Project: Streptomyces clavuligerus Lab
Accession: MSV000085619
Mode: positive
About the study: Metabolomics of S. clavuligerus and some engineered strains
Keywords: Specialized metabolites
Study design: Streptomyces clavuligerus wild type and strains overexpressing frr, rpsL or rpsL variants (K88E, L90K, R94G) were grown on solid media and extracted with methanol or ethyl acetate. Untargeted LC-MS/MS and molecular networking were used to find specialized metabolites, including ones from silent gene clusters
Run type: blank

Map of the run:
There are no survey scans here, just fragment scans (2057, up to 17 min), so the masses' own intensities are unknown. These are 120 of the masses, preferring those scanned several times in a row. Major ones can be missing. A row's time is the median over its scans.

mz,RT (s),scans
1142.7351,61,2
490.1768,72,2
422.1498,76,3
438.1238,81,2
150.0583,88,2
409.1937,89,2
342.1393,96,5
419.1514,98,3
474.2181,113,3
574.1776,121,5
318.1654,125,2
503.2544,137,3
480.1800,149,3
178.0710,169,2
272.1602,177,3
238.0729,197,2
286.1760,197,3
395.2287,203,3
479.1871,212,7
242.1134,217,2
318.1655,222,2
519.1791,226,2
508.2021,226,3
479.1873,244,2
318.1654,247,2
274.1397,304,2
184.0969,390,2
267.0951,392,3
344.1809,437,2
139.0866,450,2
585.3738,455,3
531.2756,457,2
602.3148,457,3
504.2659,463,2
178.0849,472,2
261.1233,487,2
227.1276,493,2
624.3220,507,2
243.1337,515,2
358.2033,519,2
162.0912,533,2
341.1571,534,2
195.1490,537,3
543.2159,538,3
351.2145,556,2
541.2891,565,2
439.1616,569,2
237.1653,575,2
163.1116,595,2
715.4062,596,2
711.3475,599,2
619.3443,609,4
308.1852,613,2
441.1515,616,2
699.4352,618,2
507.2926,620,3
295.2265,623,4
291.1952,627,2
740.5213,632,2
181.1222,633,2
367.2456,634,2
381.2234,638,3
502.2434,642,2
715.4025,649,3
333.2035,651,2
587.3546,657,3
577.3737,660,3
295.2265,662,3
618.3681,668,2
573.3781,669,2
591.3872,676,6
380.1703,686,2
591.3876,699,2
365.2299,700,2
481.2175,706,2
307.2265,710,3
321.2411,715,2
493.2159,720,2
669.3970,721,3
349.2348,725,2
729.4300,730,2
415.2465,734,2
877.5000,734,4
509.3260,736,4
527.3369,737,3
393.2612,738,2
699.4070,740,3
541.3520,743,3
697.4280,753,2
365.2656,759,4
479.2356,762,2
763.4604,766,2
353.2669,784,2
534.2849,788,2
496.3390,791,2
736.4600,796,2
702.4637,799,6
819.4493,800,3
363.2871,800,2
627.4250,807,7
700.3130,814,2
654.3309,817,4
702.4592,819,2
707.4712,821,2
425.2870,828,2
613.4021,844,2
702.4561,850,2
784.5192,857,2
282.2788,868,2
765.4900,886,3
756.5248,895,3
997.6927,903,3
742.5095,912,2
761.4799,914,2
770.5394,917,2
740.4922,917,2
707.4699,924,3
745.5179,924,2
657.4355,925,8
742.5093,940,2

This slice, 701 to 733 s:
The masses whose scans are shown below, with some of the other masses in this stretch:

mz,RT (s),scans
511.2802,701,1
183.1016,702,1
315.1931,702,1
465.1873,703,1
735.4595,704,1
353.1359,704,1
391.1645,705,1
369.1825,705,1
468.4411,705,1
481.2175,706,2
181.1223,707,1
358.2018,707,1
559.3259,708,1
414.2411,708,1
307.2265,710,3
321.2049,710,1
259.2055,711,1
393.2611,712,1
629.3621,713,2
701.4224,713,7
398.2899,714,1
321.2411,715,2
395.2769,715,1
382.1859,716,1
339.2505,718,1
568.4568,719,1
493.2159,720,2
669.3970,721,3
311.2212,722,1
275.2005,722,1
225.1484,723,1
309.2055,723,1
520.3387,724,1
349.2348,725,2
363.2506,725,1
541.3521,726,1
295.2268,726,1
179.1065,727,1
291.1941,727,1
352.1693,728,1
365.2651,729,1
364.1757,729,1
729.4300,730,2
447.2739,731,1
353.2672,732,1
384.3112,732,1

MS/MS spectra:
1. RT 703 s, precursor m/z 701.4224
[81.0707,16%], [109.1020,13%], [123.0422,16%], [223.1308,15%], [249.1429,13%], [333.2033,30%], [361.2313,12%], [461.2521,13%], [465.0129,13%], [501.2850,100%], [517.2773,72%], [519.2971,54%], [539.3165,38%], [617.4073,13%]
Best ion formula, uncertain: C38H62NaO10+. Estimated probability 0.71.
Assigned peaks: 617.4073 C36H57O8+ loss of C2H5NaO2; 519.2971 C29H43O8+; 517.2773 C27H42NaO8+; 461.2521 C24H38NaO7+; 333.2033 C18H30NaO4+; 223.1308 C11H20NaO3+; 123.0422 C5H8NaO2+; 109.1020 C8H13+; 81.0707 C6H9+

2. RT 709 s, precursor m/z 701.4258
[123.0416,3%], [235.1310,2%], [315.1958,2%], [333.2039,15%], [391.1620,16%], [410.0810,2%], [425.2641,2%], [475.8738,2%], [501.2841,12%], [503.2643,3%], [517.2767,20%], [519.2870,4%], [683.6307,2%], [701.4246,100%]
Best ion formula, uncertain: C38H62NaO10+. This scan alone may not settle the call. Estimated probability 0.67.
Assigned peaks: 701.4246 precursor; 517.2767 C27H42NaO8+; 391.1620 C17H27O10+; 333.2039 C18H30NaO4+; 315.1958 C20H27O3+; 235.1310 C12H20NaO3+; 123.0416 C5H8NaO2+

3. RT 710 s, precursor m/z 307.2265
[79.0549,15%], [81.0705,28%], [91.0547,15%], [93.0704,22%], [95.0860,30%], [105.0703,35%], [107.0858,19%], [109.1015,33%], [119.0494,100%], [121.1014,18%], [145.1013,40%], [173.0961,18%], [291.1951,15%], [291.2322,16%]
A weak lead: MG 16:3, C19H32O4, [M+H-H2O]+. Estimated probability 0.53.
Assigned peaks: 291.1951 C18H27O3+ loss of CH4; 145.1013 C11H13+; 121.1014 C9H13+; 119.0494 C8H7O+; 109.1015 C8H13+; 107.0858 C8H11+; 105.0703 C8H9+; 95.0860 C7H11+; 93.0704 C7H9+; 91.0547 C7H7+; 81.0705 C6H9+; 79.0549 C6H7+

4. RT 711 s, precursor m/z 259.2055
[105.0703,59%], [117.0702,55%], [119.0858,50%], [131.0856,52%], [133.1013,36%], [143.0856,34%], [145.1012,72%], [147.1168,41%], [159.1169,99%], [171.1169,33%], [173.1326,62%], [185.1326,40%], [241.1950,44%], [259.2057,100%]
Composition C18H27O+; not identified further. Estimated probability 1.00. Likely class: Fatty Acyls.
Assigned peaks: 259.2057 precursor; 241.1950 C18H25+ loss of H2O; 185.1326 C14H17+ loss of C4H10O; 173.1326 C13H17+ loss of C5H10O; 171.1169 C13H15+ loss of C5H12O; 159.1169 C12H15+; 147.1168 C11H15+; 145.1012 C11H13+; 143.0856 C11H11+; 133.1013 C10H13+; 131.0856 C10H11+; 119.0858 C9H11+; 117.0702 C9H9+; 105.0703 C8H9+

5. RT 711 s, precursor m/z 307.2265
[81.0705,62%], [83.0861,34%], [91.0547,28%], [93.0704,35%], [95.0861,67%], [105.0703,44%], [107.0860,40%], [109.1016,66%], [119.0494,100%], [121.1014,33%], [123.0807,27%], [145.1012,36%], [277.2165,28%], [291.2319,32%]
A weak lead: MG 16:3, C19H32O4, [M+H-H2O]+. Estimated probability 0.55.
Assigned peaks: 277.2165 C18H29O2+ loss of CH2O; 145.1012 C11H13+; 123.0807 C8H11O+; 121.1014 C9H13+; 119.0494 C8H7O+; 109.1016 C8H13+; 107.0860 C8H11+; 105.0703 C8H9+; 95.0861 C7H11+; 93.0704 C7H9+; 91.0547 C7H7+; 83.0861 C6H11+; 81.0705 C6H9+

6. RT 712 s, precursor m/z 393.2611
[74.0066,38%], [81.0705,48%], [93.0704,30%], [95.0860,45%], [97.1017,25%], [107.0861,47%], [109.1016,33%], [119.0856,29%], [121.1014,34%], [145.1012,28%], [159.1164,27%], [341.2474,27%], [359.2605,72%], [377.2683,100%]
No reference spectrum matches. No confident formula. Fragments with one fitting formula: 145.1012 C11H13+, 121.1014 C9H13+, 119.0856 C9H11+, 109.1016 C8H13+, 107.0861 C8H11+, 97.1017 C7H13+, 95.0860 C7H11+, 93.0704 C7H9+, 81.0705 C6H9+.

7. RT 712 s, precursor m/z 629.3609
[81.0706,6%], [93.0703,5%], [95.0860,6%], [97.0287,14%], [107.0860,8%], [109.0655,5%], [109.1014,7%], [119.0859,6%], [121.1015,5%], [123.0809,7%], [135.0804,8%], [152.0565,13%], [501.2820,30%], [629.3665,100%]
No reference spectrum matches. No confident formula. Fragments with one fitting formula: 135.0804 C9H11O+, 123.0809 C8H11O+, 121.1015 C9H13+, 119.0859 C9H11+, 109.1014 C8H13+, 109.0655 C7H9O+, 107.0860 C8H11+, 97.0287 C5H5O2+, 95.0860 C7H11+, 93.0703 C7H9+, 81.0706 C6H9+.

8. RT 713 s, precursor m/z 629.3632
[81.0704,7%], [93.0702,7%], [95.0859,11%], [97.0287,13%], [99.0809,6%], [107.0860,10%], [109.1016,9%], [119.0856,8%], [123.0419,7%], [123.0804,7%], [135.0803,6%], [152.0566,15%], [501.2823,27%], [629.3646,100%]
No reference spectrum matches. No confident formula. Fragments with one fitting formula: 135.0803 C9H11O+, 123.0804 C8H11O+, 119.0856 C9H11+, 109.1016 C8H13+, 107.0860 C8H11+, 99.0809 C6H11O+, 97.0287 C5H5O2+, 95.0859 C7H11+, 93.0702 C7H9+, 81.0704 C6H9+.

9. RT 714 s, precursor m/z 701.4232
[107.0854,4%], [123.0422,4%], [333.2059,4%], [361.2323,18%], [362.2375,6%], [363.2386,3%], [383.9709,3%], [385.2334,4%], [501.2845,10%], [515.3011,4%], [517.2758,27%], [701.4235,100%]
Best ion formula, uncertain: C38H62NaO10+. This scan alone may not settle the call.

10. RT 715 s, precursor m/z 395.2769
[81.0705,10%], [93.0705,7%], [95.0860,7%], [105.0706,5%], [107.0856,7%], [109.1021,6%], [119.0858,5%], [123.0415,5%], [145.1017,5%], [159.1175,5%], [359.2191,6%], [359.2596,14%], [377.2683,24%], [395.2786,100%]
Best ion formula, uncertain: C23H39O5+. Estimated probability 0.64.
Assigned peaks: 395.2786 precursor; 377.2683 C23H37O4+ loss of H2O; 359.2596 C23H35O3+ loss of 2 H2O; 159.1175 C12H15+; 145.1017 C11H13+; 119.0858 C9H11+; 109.1021 C8H13+; 107.0856 C8H11+; 105.0706 C8H9+; 95.0860 C7H11+; 93.0705 C7H9+; 81.0705 C6H9+

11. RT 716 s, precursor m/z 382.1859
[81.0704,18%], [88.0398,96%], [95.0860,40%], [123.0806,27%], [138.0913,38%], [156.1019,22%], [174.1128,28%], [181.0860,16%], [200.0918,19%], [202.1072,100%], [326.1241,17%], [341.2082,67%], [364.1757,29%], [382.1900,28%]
Likely formula C19H27NO7 ([M+H]+, ion C19H28NO7+). Estimated probability 0.75.
Assigned peaks: 382.1900 precursor; 364.1757 C19H26NO6+ loss of H2O; 326.1241 C15H20NO7+ loss of C4H8; 202.1072 C9H16NO4+; 200.0918 C9H14NO4+; 181.0860 C10H13O3+; 174.1128 C8H16NO3+; 156.1019 C8H14NO2+; 138.0913 C8H12NO+; 123.0806 C8H11O+; 95.0860 C7H11+; 88.0398 C3H6NO2+; 81.0704 C6H9+

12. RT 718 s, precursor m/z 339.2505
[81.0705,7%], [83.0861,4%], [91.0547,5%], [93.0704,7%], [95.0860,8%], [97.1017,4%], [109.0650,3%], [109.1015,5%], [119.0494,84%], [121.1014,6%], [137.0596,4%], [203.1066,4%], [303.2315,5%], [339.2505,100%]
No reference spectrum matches. Tentative formulas, best first: C18H36NaO4+, score 0.18. Fragments with one fitting formula: 121.1014 C9H13+, 109.1015 C8H13+, 95.0860 C7H11+, 93.0704 C7H9+, 91.0547 C7H7+, 83.0861 C6H11+, 81.0705 C6H9+.

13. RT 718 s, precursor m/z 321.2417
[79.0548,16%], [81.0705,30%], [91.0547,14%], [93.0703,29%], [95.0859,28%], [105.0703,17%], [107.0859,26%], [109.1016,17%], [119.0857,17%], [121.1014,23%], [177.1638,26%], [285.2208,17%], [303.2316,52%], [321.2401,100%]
Level 3: C20H32O3 | [M+H]+ | FA 20:4;O or isomer. (fatty acid).
Assigned peaks: 321.2401 precursor; 303.2316 C20H31O2+ loss of H2O; 285.2208 C20H29O+ loss of 2 H2O; 177.1638 C13H21+; 121.1014 C9H13+; 119.0857 C9H11+; 109.1016 C8H13+; 107.0859 C8H11+; 105.0703 C8H9+; 95.0859 C7H11+; 93.0703 C7H9+; 91.0547 C7H7+; 81.0705 C6H9+; 79.0548 C6H7+

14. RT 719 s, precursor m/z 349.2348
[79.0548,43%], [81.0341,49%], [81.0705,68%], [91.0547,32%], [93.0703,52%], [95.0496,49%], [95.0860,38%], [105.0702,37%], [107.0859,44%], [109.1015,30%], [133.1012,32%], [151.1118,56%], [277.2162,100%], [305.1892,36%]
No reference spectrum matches. Tentative formulas, best first: C19H34NaO4+, score 0.10. Fragments with one fitting formula: 151.1118 C10H15O+, 133.1012 C10H13+, 109.1015 C8H13+, 107.0859 C8H11+, 105.0702 C8H9+, 95.0860 C7H11+, 95.0496 C6H7O+, 93.0703 C7H9+, 91.0547 C7H7+, 81.0705 C6H9+, 81.0341 C5H5O+, 79.0548 C6H7+.

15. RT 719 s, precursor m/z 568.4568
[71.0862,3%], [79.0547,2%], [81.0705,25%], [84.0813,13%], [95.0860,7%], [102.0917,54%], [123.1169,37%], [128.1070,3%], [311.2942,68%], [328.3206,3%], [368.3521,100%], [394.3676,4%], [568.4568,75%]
Composition C33H62NO6+; not identified further. Estimated probability 0.99. Likely class: Fatty Acyls.
Assigned peaks: 568.4568 precursor; 368.3521 C23H46NO2+; 311.2942 C20H39O2+; 123.1169 C9H15+; 102.0917 C5H12NO+; 95.0860 C7H11+; 84.0813 C5H10N+; 81.0705 C6H9+

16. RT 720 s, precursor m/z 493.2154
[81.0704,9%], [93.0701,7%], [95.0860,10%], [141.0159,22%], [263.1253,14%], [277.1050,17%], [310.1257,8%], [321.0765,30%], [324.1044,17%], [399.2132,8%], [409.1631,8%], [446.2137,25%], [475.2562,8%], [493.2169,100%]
Likely formula C22H34N2O9 ([M+Na]+, ion C22H34N2NaO9+). Estimated probability 0.77.
Assigned peaks: 493.2169 precursor; 399.2132 C19H31N2O7+ loss of C3H3NaO2; 310.1257 C13H21NNaO6+; 277.1050 C13H18NaO5+; 263.1253 C13H20NaO4+; 141.0159 C4H6NaO4+; 95.0860 C7H11+; 93.0701 C7H9+; 81.0704 C6H9+

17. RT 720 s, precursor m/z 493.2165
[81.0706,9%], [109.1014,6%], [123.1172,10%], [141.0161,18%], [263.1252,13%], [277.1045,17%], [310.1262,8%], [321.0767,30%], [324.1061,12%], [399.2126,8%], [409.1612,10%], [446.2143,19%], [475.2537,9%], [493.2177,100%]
Likely formula C22H34N2O9 ([M+Na]+, ion C22H34N2NaO9+). Estimated probability 0.76.
Assigned peaks: 493.2177 precursor; 409.1612 C19H25N2O8+; 399.2126 C19H31N2O7+ loss of C3H3NaO2; 324.1061 C13H19NNaO7+; 310.1262 C13H21NNaO6+; 263.1252 C13H20NaO4+; 141.0161 C4H6NaO4+; 123.1172 C9H15+; 109.1014 C8H13+; 81.0706 C6H9+

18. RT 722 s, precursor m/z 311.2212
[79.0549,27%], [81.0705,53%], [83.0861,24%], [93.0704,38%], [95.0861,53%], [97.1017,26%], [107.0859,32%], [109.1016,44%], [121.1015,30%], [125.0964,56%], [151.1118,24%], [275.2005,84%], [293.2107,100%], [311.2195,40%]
The ion is best explained as C18H31O4+.
Assigned peaks: 311.2195 precursor; 293.2107 C18H29O3+ loss of H2O; 275.2005 C18H27O2+ loss of 2 H2O; 151.1118 C10H15O+; 125.0964 C8H13O+; 121.1015 C9H13+; 109.1016 C8H13+; 107.0859 C8H11+; 97.1017 C7H13+; 95.0861 C7H11+; 93.0704 C7H9+; 83.0861 C6H11+; 81.0705 C6H9+; 79.0549 C6H7+

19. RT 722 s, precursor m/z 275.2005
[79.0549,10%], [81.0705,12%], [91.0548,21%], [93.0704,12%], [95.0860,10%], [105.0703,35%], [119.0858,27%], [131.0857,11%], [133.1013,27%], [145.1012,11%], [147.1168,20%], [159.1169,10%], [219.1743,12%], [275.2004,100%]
Composition C18H27O2+; not identified further. Estimated probability 1.00. Likely class: Fatty Acyls. May be an in-source fragment.
Assigned peaks: 275.2004 precursor; 219.1743 C15H23O+ loss of C3H4O; 159.1169 C12H15+; 147.1168 C11H15+; 145.1012 C11H13+; 133.1013 C10H13+; 131.0857 C10H11+; 119.0858 C9H11+; 105.0703 C8H9+; 95.0860 C7H11+; 93.0704 C7H9+; 91.0548 C7H7+; 81.0705 C6H9+; 79.0549 C6H7+

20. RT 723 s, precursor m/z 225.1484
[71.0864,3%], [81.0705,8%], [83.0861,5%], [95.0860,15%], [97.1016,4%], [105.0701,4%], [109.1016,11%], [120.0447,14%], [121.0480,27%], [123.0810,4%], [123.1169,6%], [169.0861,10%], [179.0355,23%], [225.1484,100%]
Likely formula C13H20O3 ([M+H]+, ion C13H21O3+). Estimated probability 0.91.
Assigned peaks: 225.1484 precursor; 169.0861 C9H13O3+ loss of C4H8; 123.1169 C9H15+; 123.0810 C8H11O+; 109.1016 C8H13+; 105.0701 C8H9+; 97.1016 C7H13+; 95.0860 C7H11+; 83.0861 C6H11+; 81.0705 C6H9+; 71.0864 C5H11+

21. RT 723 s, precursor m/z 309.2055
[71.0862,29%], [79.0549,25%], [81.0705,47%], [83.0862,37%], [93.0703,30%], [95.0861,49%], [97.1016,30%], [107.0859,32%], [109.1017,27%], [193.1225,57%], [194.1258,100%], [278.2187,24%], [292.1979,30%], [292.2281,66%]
Best ion formula, uncertain: C18H29O4+. Estimated probability 0.57.
Assigned peaks: 193.1225 C12H17O2+; 109.1017 C8H13+; 107.0859 C8H11+; 97.1016 C7H13+; 95.0861 C7H11+; 93.0703 C7H9+; 83.0862 C6H11+; 81.0705 C6H9+; 79.0549 C6H7+; 71.0862 C5H11+

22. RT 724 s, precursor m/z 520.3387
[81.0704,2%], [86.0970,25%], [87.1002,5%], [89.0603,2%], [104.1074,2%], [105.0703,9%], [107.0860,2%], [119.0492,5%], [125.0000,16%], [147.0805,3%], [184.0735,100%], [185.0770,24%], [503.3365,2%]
Lipid: LPC 18:2 (C26H50NO7P, [M+H]+).
Assigned peaks: 184.0735 C5H15NO4P+; 125.0000 C2H6O4P+; 119.0492 C8H7O+; 105.0703 C8H9+; 86.0970 C5H12N+

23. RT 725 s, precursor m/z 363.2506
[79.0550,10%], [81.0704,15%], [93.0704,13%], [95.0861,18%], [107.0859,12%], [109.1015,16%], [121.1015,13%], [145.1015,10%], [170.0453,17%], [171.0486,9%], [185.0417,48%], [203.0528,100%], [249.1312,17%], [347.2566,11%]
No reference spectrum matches. No confident formula. Fragments with one fitting formula: 145.1015 C11H13+, 121.1015 C9H13+, 109.1015 C8H13+, 107.0859 C8H11+, 95.0861 C7H11+, 93.0704 C7H9+, 81.0704 C6H9+.

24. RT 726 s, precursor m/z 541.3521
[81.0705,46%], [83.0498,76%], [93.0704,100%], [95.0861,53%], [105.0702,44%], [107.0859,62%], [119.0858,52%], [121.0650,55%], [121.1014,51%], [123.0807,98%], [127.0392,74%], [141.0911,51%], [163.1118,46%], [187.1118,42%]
Likely formula C33H48O6 ([M+H]+, ion C33H49O6+). Estimated probability 0.74.
Ranked candidates for C33H48O6 [M+H]+: Leptomycin, CCC(C=CC1OC(=O)C=CC1C)=CC(C)CC=CC(C)=CC(C)C(=O)C(C)C(O)C(C)CC(C)=CC(=O)O 19%; not listed 81%
Assigned peaks: 187.1118 C13H15O+; 163.1118 C11H15O+; 141.0911 C8H13O2+; 127.0392 C6H7O3+; 123.0807 C8H11O+; 121.1014 C9H13+; 121.0650 C8H9O+; 119.0858 C9H11+; 107.0859 C8H11+; 105.0702 C8H9+; 95.0861 C7H11+; 93.0704 C7H9+; 83.0498 C5H7O+; 81.0705 C6H9+

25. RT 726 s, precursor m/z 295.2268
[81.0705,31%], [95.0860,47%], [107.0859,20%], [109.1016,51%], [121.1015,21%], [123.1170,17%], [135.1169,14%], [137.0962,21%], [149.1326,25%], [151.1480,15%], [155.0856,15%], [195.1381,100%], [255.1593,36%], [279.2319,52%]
Composition C18H31O3+; not identified further. Estimated probability 1.00.
Assigned peaks: 195.1381 C12H19O2+; 155.0856 C12H11+; 151.1480 C11H19+; 149.1326 C11H17+; 137.0962 C9H13O+; 135.1169 C10H15+; 123.1170 C9H15+; 121.1015 C9H13+; 109.1016 C8H13+; 107.0859 C8H11+; 95.0860 C7H11+; 81.0705 C6H9+

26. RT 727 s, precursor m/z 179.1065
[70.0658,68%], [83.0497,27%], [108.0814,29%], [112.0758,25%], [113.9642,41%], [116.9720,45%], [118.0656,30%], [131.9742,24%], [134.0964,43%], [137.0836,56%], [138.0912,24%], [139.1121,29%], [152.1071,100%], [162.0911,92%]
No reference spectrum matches. No confident formula. Fragments with one fitting formula: 139.1121 C9H15O+, 134.0964 C9H12N+, 118.0656 C8H8N+, 112.0758 C6H10NO+, 108.0814 C7H10N+, 83.0497 C5H7O+, 70.0658 C4H8N+.

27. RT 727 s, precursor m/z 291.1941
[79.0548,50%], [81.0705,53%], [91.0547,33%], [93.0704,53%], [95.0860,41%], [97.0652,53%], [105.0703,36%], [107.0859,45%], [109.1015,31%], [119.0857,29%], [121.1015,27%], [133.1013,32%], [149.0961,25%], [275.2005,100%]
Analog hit: FA 18:2;O3 | [M+H-2H2O]+ | delta -2.0157 | -H2. Ion formula C18H27O3+. Treat the relationship as a lead only.
Assigned peaks: 149.0961 C10H13O+; 133.1013 C10H13+; 121.1015 C9H13+; 119.0857 C9H11+; 109.1015 C8H13+; 107.0859 C8H11+; 105.0703 C8H9+; 97.0652 C6H9O+; 95.0860 C7H11+; 93.0704 C7H9+; 91.0547 C7H7+; 81.0705 C6H9+; 79.0548 C6H7+

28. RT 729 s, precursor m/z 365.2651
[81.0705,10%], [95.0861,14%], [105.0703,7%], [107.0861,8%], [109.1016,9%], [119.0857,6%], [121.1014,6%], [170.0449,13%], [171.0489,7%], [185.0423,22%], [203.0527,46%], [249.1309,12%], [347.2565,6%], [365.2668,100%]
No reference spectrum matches. No confident formula. Fragments with one fitting formula: 121.1014 C9H13+, 119.0857 C9H11+, 109.1016 C8H13+, 107.0861 C8H11+, 105.0703 C8H9+, 95.0861 C7H11+, 81.0705 C6H9+.

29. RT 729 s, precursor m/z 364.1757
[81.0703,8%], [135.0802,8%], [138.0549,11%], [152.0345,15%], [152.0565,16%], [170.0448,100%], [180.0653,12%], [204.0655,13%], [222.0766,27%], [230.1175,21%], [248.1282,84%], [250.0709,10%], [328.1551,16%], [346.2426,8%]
Likely formula C19H25NO6 ([M+H]+, ion C19H26NO6+). Estimated probability 0.94.
Assigned peaks: 328.1551 C19H22NO4+ loss of 2 H2O; 250.0709 C12H12NO5+; 248.1282 C14H18NO3+; 230.1175 C14H16NO2+; 222.0766 C11H12NO4+; 204.0655 C11H10NO3+; 180.0653 C9H10NO3+; 170.0448 C7H8NO4+; 152.0565 C4H10NO5+; 152.0345 C7H6NO3+; 138.0549 C7H8NO2+; 135.0802 C9H11O+; 81.0703 C6H9+

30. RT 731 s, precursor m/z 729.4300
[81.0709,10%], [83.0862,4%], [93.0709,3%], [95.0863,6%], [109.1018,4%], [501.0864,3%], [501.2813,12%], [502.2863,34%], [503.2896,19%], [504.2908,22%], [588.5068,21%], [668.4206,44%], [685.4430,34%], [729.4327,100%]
Best ion formula, uncertain: C38H62N2NaO10+. Estimated probability 0.51.
Assigned peaks: 729.4327 precursor; 685.4430 C37H62N2NaO8+ loss of CO2; 503.2896 C28H41NO7+•; 109.1018 C8H13+; 95.0863 C7H11+; 93.0709 C7H9+; 83.0862 C6H11+; 81.0709 C6H9+

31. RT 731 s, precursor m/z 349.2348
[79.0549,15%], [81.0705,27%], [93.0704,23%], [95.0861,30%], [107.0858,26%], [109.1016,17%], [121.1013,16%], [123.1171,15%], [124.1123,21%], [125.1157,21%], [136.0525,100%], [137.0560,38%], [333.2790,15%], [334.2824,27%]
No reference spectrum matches. No confident formula. Fragments with one fitting formula: 124.1123 C8H14N+, 123.1171 C9H15+, 121.1013 C9H13+, 109.1016 C8H13+, 107.0858 C8H11+, 95.0861 C7H11+, 93.0704 C7H9+, 81.0705 C6H9+, 79.0549 C6H7+.

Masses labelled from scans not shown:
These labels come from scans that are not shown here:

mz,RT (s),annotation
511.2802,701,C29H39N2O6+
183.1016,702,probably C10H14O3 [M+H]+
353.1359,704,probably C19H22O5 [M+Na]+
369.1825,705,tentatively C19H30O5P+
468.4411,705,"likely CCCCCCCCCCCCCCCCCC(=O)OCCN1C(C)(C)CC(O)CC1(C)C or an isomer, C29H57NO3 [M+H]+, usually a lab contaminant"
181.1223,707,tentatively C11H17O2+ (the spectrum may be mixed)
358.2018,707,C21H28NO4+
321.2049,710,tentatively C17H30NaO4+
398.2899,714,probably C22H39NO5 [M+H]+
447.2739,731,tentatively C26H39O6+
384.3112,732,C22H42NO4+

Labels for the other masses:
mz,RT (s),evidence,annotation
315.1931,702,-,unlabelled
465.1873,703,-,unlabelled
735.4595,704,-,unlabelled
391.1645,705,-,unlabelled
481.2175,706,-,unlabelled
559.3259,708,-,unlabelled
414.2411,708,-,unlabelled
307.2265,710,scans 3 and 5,"tentatively MG 16:3, C19H32O4 [M+H-H2O]+"
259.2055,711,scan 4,C18H27O+
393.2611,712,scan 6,unlabelled
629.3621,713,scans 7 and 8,unlabelled
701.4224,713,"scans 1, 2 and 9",tentatively C38H62NaO10+
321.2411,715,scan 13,"tentatively FA 20:4;O or an isomer, C20H32O3 [M+H]+"
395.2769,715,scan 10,tentatively C23H39O5+
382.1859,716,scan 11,probably C19H27NO7 [M+H]+
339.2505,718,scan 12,unlabelled
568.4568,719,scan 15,C33H62NO6+
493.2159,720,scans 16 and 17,probably C22H34N2O9 [M+Na]+
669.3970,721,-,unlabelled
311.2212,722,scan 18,C18H31O4+
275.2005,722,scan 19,C18H27O2+
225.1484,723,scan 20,probably C13H20O3 [M+H]+
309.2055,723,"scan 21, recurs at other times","tentatively C18H29O4+ (perhaps background, or a peak's tail)"
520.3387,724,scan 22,"LPC 18:2, C26H50NO7P [M+H]+"
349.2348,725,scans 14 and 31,unlabelled
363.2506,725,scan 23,unlabelled
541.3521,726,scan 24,probably C33H48O6 [M+H]+
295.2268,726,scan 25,C18H31O3+
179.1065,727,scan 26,unlabelled
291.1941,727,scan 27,C18H27O3+
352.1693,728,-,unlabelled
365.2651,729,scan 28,unlabelled
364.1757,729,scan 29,probably C19H25NO6 [M+H]+
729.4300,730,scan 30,tentatively C38H62N2NaO10+
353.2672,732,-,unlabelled